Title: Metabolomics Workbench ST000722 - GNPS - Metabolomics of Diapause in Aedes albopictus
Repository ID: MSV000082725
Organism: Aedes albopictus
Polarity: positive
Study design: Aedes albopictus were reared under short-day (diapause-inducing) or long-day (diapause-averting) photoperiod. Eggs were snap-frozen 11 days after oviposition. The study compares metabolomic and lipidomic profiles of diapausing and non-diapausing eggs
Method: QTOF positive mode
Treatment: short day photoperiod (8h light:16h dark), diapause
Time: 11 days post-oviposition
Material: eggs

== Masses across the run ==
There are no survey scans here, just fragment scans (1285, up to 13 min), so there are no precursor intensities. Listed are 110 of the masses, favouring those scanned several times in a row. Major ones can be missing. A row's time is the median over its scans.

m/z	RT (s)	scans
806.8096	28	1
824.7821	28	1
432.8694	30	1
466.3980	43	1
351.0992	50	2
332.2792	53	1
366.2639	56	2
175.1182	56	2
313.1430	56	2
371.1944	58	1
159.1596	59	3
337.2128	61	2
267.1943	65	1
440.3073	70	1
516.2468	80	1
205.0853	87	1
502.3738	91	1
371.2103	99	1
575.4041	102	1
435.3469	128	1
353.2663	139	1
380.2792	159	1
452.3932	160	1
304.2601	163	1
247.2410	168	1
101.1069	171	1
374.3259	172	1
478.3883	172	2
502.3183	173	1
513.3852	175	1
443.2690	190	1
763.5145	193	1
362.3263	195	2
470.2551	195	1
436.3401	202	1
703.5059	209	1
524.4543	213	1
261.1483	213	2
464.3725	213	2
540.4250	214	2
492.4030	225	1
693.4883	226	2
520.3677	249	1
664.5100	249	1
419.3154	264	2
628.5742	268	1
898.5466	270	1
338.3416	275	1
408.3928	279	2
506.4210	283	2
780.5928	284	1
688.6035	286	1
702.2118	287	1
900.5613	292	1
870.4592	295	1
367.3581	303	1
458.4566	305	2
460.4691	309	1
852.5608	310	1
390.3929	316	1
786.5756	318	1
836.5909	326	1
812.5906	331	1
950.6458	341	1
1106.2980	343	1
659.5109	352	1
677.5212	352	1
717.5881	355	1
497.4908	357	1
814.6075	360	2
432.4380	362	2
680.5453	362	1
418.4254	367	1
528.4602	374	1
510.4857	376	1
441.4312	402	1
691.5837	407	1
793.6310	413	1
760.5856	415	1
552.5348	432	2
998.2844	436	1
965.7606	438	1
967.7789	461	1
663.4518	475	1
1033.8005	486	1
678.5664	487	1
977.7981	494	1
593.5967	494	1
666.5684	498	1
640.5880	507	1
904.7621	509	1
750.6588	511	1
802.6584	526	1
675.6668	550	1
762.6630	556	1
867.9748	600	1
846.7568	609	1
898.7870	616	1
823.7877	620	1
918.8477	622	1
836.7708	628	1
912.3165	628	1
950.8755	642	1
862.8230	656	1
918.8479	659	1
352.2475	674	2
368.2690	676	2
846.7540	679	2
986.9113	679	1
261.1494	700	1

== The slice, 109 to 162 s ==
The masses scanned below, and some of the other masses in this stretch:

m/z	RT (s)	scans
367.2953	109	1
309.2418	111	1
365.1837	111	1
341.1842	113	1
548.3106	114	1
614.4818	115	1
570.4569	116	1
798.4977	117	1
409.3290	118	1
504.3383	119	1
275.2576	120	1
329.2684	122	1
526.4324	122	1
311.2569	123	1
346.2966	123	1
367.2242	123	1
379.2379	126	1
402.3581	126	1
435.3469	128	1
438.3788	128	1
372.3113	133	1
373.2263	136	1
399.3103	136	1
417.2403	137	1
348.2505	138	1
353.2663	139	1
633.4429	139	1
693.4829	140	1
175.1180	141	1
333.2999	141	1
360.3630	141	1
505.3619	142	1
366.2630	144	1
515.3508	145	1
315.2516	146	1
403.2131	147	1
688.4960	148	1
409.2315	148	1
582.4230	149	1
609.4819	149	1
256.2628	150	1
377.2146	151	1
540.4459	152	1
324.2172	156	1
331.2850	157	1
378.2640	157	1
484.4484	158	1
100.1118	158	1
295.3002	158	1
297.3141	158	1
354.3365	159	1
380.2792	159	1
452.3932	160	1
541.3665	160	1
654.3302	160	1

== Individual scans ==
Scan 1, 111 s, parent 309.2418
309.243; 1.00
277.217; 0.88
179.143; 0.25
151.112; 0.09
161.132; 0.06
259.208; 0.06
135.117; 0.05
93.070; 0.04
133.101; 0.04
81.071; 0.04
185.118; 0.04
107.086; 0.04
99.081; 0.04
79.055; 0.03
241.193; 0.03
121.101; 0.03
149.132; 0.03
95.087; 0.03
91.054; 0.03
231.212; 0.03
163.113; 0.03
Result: Composition C19H33O3+; not identified further. (p = 1.00).
Fragment ions: 309.243 C19H33O3+ (precursor); 277.217 C18H29O2+ loss of CH4O; 185.118 C10H17O3+; 179.143 C12H19O+; 161.132 C12H17+; 151.112 C10H15O+; 135.117 C10H15+; 133.101 C10H13+; 107.086 C8H11+; 93.070 C7H9+; 81.071 C6H9+

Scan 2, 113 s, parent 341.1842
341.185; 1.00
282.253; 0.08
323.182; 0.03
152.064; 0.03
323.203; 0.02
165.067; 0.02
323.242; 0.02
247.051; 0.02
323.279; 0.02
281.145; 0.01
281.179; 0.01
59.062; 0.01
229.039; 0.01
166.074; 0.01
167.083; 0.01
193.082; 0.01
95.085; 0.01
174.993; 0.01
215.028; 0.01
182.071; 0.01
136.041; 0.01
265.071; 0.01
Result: Low-mass fragments fit 95.085 C7H11+.

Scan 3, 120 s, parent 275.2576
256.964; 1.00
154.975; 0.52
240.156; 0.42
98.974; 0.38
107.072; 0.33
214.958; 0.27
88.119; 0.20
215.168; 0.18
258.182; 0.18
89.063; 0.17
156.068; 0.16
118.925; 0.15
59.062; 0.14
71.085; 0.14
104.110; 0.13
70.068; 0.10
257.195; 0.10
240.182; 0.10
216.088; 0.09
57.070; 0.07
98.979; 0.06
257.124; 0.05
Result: Tentative composition C16H35O3+. This spectrum alone may not be enough to confirm it.

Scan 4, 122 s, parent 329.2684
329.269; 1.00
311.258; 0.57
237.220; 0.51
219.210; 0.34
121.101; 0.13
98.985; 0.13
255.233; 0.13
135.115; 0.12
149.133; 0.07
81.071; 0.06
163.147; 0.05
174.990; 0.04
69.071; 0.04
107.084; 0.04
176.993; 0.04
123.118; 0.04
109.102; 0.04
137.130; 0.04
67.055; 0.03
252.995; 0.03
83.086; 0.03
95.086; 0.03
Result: Composition C19H37O4+; not identified further. (p = 1.00).
Fragment ions: 329.269 C19H37O4+ (precursor); 311.258 C19H35O3+ loss of H2O; 237.220 C16H29O+ loss of C3H8O3; 219.210 C16H27+; 163.147 C12H19+; 149.133 C11H17+; 121.101 C9H13+; 109.102 C8H13+; 95.086 C7H11+; 83.086 C6H11+; 81.071 C6H9+; 67.055 C5H7+

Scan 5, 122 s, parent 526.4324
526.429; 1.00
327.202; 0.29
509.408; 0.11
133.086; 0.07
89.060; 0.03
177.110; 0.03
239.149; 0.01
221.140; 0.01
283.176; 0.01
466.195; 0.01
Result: Ion C27H60NO8+, likely [M+NH4]+ of C27H56O8; structure open. (p = 0.91). Class: Organooxygen compounds.
Fragment ions: 526.429 C27H60NO8+ (precursor); 327.202 C14H31O8+

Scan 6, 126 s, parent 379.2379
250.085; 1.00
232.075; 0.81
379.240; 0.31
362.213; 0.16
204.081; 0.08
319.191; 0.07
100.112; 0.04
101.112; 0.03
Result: Best structure, with high confidence: Octocrylene, CCCCC(CC)COC(=O)C(C#N)=C(c1ccccc1)c1ccccc1 (C24H27NO2, [M+NH4]+). (p = 0.94). Class: Benzene and substituted derivatives.
Fragment ions: 379.240 C24H31N2O2+ (precursor); 250.085 C16H12NO2+ (piece *OC(=O)C(C#N)=C(c1ccccc1)c1ccccc1); 204.081 C15H10N+ (piece *C(C#N)=C(c1ccccc1)c1ccccc1)
Ranked candidates for C24H27NO2 [M+NH4]+: Octocrylene, CCCCC(CC)COC(=O)C(C#N)=C(c1ccccc1)c1ccccc1, p=94%; none of these, p=6%

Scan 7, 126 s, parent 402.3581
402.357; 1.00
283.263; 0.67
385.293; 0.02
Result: Tentative composition C23H48NO4+. This scan alone may not settle the call. (p = 0.87).
Fragment ions: 402.357 C23H48NO4+ (precursor); 283.263 C18H35O2+

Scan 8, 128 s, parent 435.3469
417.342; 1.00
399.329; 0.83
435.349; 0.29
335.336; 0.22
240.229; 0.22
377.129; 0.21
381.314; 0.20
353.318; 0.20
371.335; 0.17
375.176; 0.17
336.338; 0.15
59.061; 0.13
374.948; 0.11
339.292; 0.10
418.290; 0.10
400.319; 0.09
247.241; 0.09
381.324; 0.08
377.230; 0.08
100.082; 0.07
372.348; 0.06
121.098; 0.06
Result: Tentative composition C27H47O4+.

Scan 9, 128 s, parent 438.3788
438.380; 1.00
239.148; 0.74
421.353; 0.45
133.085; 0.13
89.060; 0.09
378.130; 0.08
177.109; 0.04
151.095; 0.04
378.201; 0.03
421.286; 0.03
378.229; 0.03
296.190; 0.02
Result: Ion C23H52NO6+, likely [M+NH4]+ of C23H48O6; structure open. (p = 0.96).
Fragment ions: 438.380 C23H52NO6+ (precursor); 421.353 C23H49O6+ loss of NH3; 239.148 C10H23O6+; 151.095 C6H15O4+
Ranked candidates for C23H48O6 [M+NH4]+: 2-[2-[2-[2-(2-tridecoxyethoxy)ethoxy]ethoxy]ethoxy]ethanol, CCCCCCCCCCCCCOCCOCCOCCOCCOCCO, p=20%; CCCCCCCCCCCC(C)OCCOCCOCCOCCOCCO (in silico), p=8%; CC(C)CC(C)CCCC(C)CCOCCOCCOCCOCCOCCO, p=3%; none of these, p=69%

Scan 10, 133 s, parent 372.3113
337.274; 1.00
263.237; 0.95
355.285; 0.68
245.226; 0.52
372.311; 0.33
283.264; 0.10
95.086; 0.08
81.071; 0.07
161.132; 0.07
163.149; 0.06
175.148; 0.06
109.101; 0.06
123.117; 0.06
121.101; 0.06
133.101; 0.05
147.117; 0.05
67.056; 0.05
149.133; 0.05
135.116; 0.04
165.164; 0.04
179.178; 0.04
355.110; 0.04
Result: Composition C21H42NO4+; not identified further. (p = 1.00).
Fragment ions: 372.311 C21H42NO4+ (precursor); 355.285 C21H39O4+ loss of NH3; 337.274 C21H37O3+ loss of H2O + NH3; 283.264 C18H35O2+ loss of C3H7NO2; 263.237 C18H31O+; 245.226 C18H29+; 179.178 C13H23+; 175.148 C13H19+; 165.164 C12H21+; 163.149 C12H19+; 161.132 C12H17+; 149.133 C11H17+; 147.117 C11H15+; 135.116 C10H15+; 133.101 C10H13+; 123.117 C9H15+; 121.101 C9H13+; 109.101 C8H13+; 95.086 C7H11+; 81.071 C6H9+

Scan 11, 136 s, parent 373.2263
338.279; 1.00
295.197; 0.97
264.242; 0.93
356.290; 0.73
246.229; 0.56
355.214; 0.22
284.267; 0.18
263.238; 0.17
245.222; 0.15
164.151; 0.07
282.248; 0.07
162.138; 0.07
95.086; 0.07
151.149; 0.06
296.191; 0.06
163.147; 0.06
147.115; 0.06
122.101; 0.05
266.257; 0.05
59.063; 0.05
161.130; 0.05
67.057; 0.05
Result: Precursor loses H2O to 355.214. Low-mass fragments fit 151.149 C11H19+, 95.086 C7H11+.

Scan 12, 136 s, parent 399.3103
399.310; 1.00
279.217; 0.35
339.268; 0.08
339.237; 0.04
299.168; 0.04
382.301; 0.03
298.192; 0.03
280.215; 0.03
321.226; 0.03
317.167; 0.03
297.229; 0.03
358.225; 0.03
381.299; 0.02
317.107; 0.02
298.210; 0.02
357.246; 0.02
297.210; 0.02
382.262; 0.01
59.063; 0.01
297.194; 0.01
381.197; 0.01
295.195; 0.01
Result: Tentative formulas, best first: C23H43O5+ 0.16.

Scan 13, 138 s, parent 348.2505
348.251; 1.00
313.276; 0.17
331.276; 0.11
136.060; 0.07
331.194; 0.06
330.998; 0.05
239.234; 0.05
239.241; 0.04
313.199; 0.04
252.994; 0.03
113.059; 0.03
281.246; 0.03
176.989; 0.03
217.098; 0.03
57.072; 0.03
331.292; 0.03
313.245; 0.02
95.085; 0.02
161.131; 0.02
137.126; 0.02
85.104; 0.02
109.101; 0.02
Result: Low-mass fragments fit 161.131 C12H17+, 109.101 C8H13+, 95.085 C7H11+.

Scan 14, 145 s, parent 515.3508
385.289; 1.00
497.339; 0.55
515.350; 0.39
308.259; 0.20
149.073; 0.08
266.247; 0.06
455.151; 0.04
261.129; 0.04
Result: Ion C27H51N2O5S+, likely [M+H]+ of C27H50N2O5S; structure open. (p = 0.90). Class: Fatty Acyls.
Fragment ions: 515.350 C27H51N2O5S+ (precursor); 497.339 C27H49N2O4S+ loss of H2O; 385.289 C21H41N2O2S+; 308.259 C19H34NO2+; 266.247 C17H32NO+; 149.073 C5H13N2OS+
Ranked candidates for C27H50N2O5S [M+H]+: CCCCCCC=CCCCCCCCC(=O)SCCNC(=O)CCNC(=O)C(O)C(C)(C)CO (in silico), p=17%; none of these, p=83%

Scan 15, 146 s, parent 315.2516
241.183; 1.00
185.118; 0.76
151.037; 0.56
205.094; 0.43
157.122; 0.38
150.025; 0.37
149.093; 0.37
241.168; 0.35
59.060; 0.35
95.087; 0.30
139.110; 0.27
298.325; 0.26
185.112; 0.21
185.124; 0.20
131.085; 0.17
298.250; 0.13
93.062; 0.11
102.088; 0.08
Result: Tentative composition C18H35O4+.

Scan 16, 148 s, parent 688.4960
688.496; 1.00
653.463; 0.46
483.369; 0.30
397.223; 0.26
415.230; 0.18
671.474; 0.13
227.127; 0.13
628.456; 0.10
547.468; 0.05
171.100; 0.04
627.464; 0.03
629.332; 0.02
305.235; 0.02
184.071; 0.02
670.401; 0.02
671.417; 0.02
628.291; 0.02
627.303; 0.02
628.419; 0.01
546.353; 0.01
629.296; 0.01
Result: Tentative composition C37H70NO10+.
Fragment ions: 688.496 C37H70NO10+ (precursor); 671.474 C37H67O10+ loss of NH3; 653.463 C37H65O9+ loss of H2O + NH3; 628.456 C35H64O9+•; 547.468 C35H63O4+; 483.369 C28H51O6+; 415.230 C21H35O8+; 227.127 C12H19O4+; 171.100 C9H15O3+

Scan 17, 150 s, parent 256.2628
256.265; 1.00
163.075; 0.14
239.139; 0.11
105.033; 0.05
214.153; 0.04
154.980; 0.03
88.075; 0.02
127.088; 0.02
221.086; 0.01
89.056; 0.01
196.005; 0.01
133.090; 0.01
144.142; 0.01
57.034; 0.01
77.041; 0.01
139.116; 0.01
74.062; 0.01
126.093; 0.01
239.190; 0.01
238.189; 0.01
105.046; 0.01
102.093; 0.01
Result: Tentative composition C16H34NO+.

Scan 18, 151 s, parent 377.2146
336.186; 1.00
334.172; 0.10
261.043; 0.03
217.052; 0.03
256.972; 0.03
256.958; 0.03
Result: Unknown.

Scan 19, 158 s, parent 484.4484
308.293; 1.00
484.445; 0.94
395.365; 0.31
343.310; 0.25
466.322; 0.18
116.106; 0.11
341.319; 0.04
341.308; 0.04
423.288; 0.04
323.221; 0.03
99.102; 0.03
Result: Tentative formulas, best first: C33H58NO+ 0.25.

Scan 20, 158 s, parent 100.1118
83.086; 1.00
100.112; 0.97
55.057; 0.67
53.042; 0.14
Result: Tentative composition C6H14N+. This spectrum alone may not be enough to confirm it. (p = 0.72).
Fragment ions: 100.112 C6H14N+ (precursor); 83.086 C6H11+ loss of NH3

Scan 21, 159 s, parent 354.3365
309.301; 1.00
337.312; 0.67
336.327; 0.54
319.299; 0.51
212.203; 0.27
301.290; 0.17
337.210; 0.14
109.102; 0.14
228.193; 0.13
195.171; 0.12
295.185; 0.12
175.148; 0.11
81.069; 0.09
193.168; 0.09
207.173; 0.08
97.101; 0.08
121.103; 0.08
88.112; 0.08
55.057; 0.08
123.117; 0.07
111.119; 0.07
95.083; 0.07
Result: Precursor loses H2O to 336.327, H2O + NH3 to 319.299. Low-mass fragments fit 123.117 C9H15+, 97.101 C7H13+, 88.112 C5H14N+, 81.069 C6H9+.

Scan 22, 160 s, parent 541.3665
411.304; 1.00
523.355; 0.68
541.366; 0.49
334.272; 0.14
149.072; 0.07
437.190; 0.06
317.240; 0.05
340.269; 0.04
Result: Ion C29H53N2O5S+, likely [M+H]+ of C29H52N2O5S; structure open. (p = 0.92).
Fragment ions: 541.366 C29H53N2O5S+ (precursor); 523.355 C29H51N2O4S+ loss of H2O; 411.304 C23H43N2O2S+; 334.272 C21H36NO2+; 149.072 C8H9N2O+
Ranked candidates for C29H52N2O5S [M+H]+: CCCCCC=CCC=CCCCCCCCC(=O)SCCNC(=O)CCNC(=O)C(O)C(C)(C)CO (in silico), p=20%; none of these, p=80%

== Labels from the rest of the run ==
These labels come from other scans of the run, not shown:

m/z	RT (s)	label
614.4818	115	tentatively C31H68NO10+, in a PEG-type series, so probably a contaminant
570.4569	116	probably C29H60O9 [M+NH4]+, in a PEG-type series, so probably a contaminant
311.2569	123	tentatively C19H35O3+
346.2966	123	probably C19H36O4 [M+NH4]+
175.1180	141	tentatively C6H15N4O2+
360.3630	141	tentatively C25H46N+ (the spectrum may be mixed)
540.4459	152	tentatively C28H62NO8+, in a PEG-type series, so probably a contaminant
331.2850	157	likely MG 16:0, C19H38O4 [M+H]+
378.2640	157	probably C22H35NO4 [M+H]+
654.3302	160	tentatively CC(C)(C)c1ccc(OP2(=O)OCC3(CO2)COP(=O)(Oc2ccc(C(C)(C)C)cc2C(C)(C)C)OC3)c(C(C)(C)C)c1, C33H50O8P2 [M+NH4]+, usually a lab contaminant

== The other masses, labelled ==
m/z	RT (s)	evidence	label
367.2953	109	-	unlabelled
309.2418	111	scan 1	C19H33O3+
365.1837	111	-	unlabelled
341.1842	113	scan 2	unlabelled
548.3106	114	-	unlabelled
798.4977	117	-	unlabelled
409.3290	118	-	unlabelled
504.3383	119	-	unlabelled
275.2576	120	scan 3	tentatively C16H35O3+
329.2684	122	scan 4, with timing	probably [M+H]+ of the molecule that gives 346.2966 (C19H36O4)
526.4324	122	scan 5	probably C27H56O8 [M+NH4]+, in a PEG-type series, so probably a contaminant
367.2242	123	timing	probably [M+K]+ of the molecule that gives 346.2966 (C19H36O4)
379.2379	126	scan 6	Octocrylene, C24H27NO2 [M+NH4]+, usually a lab contaminant
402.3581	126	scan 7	tentatively C23H48NO4+
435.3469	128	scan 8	tentatively C27H47O4+
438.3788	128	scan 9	probably C23H48O6 [M+NH4]+, in a PEG-type series, so probably a contaminant
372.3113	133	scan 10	C21H42NO4+
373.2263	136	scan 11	unlabelled
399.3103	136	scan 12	unlabelled
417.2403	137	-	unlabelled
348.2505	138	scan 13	unlabelled
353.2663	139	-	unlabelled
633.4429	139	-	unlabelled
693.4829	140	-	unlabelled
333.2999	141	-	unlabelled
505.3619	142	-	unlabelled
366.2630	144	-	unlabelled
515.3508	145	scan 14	probably C27H50N2O5S [M+H]+
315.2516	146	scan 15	tentatively C18H35O4+
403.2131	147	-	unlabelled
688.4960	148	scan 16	tentatively C37H70NO10+
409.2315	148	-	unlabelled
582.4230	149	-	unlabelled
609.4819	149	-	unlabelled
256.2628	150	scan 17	tentatively C16H34NO+
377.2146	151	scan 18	unlabelled
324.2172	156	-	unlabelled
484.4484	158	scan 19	unlabelled
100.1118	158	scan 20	tentatively C6H14N+
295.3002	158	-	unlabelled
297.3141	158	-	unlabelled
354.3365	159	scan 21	unlabelled
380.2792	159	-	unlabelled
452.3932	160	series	likely an ethoxylated polymer, in a series 44.026 Da apart in neutral mass
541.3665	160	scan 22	probably C29H52N2O5S [M+H]+

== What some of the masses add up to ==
- At 123 s, 3 masses probably come from one molecule, C19H36O4: 346.2966 [M+NH4]+, 329.2684 [M+H]+ and 367.2242 [M+K]+.